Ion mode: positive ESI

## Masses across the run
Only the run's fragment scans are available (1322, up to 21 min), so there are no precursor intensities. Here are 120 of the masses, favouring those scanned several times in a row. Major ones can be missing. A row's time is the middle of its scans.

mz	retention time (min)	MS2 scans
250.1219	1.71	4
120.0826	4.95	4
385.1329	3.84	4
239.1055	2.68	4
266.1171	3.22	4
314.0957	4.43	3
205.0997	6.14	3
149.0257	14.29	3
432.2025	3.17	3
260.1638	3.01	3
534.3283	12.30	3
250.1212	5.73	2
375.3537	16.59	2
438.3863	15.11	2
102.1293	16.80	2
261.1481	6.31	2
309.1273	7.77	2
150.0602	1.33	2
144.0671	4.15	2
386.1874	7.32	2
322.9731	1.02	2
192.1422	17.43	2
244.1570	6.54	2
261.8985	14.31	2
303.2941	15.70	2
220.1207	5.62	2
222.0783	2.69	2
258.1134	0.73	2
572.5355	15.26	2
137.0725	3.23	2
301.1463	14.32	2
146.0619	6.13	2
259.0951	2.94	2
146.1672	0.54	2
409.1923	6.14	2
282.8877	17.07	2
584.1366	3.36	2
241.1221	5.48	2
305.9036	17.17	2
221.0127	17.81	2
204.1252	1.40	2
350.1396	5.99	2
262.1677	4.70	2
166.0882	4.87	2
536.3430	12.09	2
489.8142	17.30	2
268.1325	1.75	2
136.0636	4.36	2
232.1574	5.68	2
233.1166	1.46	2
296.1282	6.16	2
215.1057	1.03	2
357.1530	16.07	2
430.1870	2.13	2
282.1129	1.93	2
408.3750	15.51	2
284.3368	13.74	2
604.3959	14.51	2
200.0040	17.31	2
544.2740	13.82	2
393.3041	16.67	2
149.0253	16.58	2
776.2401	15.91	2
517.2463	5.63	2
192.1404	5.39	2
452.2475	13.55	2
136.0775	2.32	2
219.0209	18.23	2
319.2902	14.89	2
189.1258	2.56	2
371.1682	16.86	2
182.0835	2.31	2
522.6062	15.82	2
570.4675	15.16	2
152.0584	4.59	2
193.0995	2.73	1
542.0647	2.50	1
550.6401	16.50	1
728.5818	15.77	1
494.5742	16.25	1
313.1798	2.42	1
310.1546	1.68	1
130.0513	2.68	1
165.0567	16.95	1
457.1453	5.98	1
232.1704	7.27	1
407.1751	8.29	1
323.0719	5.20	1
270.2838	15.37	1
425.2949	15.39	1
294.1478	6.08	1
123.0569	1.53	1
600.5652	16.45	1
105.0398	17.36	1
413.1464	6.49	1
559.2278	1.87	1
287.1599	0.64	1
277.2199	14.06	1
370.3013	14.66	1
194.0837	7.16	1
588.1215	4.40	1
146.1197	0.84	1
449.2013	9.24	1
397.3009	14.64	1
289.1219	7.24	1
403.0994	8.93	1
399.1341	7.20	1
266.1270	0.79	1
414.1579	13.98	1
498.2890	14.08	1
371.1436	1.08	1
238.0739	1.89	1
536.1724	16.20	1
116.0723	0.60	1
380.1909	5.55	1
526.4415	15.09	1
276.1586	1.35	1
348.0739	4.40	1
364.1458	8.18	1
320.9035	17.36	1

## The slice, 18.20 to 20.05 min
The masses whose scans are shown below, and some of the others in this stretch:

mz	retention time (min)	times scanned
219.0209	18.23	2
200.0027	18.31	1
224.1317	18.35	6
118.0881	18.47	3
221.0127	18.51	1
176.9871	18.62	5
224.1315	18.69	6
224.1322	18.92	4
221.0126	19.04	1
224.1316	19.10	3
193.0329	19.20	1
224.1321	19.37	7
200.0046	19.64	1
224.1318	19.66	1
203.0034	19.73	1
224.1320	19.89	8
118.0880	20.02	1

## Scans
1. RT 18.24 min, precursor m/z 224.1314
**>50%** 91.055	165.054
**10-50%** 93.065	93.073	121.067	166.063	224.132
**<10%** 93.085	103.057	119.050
Best ion formula, uncertain: C12H18NO3+. Confidence 0.72.

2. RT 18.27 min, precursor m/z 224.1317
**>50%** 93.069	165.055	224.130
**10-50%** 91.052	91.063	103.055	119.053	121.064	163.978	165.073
Best ion formula, uncertain: C12H18NO3+.

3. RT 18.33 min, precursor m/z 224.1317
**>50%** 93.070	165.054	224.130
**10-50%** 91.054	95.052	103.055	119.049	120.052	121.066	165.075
Ion formula C12H18NO3+; adduct and structure open. Confidence 1.00.

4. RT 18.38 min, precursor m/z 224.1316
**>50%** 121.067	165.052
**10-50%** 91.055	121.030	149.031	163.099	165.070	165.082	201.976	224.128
Best ion formula, uncertain: C12H18NO3+. Much of the strong signal is not assigned to this ion.

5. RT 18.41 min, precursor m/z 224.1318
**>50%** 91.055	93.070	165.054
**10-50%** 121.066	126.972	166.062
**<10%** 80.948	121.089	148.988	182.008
Ion formula C12H18NO3+; adduct and structure open. Confidence 1.00.

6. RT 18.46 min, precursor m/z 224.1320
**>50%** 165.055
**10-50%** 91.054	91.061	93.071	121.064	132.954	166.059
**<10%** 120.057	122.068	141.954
Ion formula C12H18NO3+; adduct and structure open. A better scan would help confirm this. Confidence 0.97.

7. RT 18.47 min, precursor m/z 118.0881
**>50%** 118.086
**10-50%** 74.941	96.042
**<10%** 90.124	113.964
Best ion formula, uncertain: C5H12NO2+.

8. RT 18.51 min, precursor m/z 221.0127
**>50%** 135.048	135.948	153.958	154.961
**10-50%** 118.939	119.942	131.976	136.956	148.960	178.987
Not annotated.

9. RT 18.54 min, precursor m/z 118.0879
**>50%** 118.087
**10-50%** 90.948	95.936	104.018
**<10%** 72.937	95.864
Best ion formula, uncertain: C5H12NO2+.

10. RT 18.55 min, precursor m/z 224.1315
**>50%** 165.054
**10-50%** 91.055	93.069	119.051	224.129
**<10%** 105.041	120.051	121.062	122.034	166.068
Best ion formula, uncertain: C12H18NO3+. Confidence 0.83.

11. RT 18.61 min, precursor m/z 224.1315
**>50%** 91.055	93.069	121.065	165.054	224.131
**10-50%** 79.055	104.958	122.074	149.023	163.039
Tentative formulas, best first: C12H18NO3+, score 0.36. Low-mass fragments fit 79.055 C6H7+.

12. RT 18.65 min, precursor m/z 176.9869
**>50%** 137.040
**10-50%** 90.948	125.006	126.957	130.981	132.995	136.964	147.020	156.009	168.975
Losses from the precursor: CO2 to 132.995, CH2O2 to 130.981.

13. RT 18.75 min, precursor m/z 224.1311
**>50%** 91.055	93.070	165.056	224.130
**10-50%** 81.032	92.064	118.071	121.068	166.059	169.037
Ion formula C12H18NO3+; adduct and structure open. Confidence 0.90.

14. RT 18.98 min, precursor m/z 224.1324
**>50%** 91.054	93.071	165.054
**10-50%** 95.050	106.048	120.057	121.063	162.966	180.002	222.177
Ion formula C12H18NO3+; adduct and structure open. Confidence 1.00.

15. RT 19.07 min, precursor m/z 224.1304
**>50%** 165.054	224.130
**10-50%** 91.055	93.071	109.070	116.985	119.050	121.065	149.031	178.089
Ion formula C12H18NO3+; adduct and structure open. Confidence 0.97.

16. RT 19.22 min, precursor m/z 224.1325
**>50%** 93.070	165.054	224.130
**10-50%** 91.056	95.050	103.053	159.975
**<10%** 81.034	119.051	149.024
Ion formula C12H18NO3+; adduct and structure open. Confidence 1.00.

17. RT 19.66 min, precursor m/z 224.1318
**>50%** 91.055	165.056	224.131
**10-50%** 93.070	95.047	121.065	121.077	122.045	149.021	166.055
Ion formula C12H18NO3+; adduct and structure open. Confidence 1.00.

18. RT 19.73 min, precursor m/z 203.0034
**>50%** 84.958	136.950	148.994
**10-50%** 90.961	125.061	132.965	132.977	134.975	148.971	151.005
Losses from the precursor: 3 H2O to 148.971.

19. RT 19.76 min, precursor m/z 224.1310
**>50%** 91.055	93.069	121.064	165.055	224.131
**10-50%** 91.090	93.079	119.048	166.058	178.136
Best ion formula, uncertain: C12H18NO3+. Confidence 0.85.

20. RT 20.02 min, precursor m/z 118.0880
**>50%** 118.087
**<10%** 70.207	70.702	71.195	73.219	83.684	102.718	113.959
Best ion formula, uncertain: C5H12NO2+. A better scan would help confirm this.

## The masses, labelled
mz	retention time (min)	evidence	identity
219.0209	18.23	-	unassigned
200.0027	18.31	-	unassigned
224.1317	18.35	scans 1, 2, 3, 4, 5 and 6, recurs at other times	tentatively C12H18NO3+ (perhaps background, or a peak's tail)
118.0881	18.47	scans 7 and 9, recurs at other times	tentatively C5H12NO2+ (perhaps background, or a peak's tail)
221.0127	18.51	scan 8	unassigned
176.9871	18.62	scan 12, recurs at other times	unassigned (perhaps background, or a peak's tail)
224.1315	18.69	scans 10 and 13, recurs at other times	tentatively C12H18NO3+ (perhaps background, or a peak's tail)
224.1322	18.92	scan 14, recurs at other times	C12H18NO3+ (perhaps background, or a peak's tail)
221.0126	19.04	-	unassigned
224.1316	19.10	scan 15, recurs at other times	C12H18NO3+ (perhaps background, or a peak's tail)
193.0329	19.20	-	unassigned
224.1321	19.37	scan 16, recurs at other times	C12H18NO3+ (perhaps background, or a peak's tail)
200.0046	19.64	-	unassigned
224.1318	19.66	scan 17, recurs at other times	C12H18NO3+ (perhaps background, or a peak's tail)
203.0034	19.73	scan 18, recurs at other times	unassigned (perhaps background, or a peak's tail)
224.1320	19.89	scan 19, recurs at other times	tentatively C12H18NO3+ (perhaps background, or a peak's tail)
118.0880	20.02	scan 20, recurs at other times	tentatively C5H12NO2+ (perhaps background, or a peak's tail)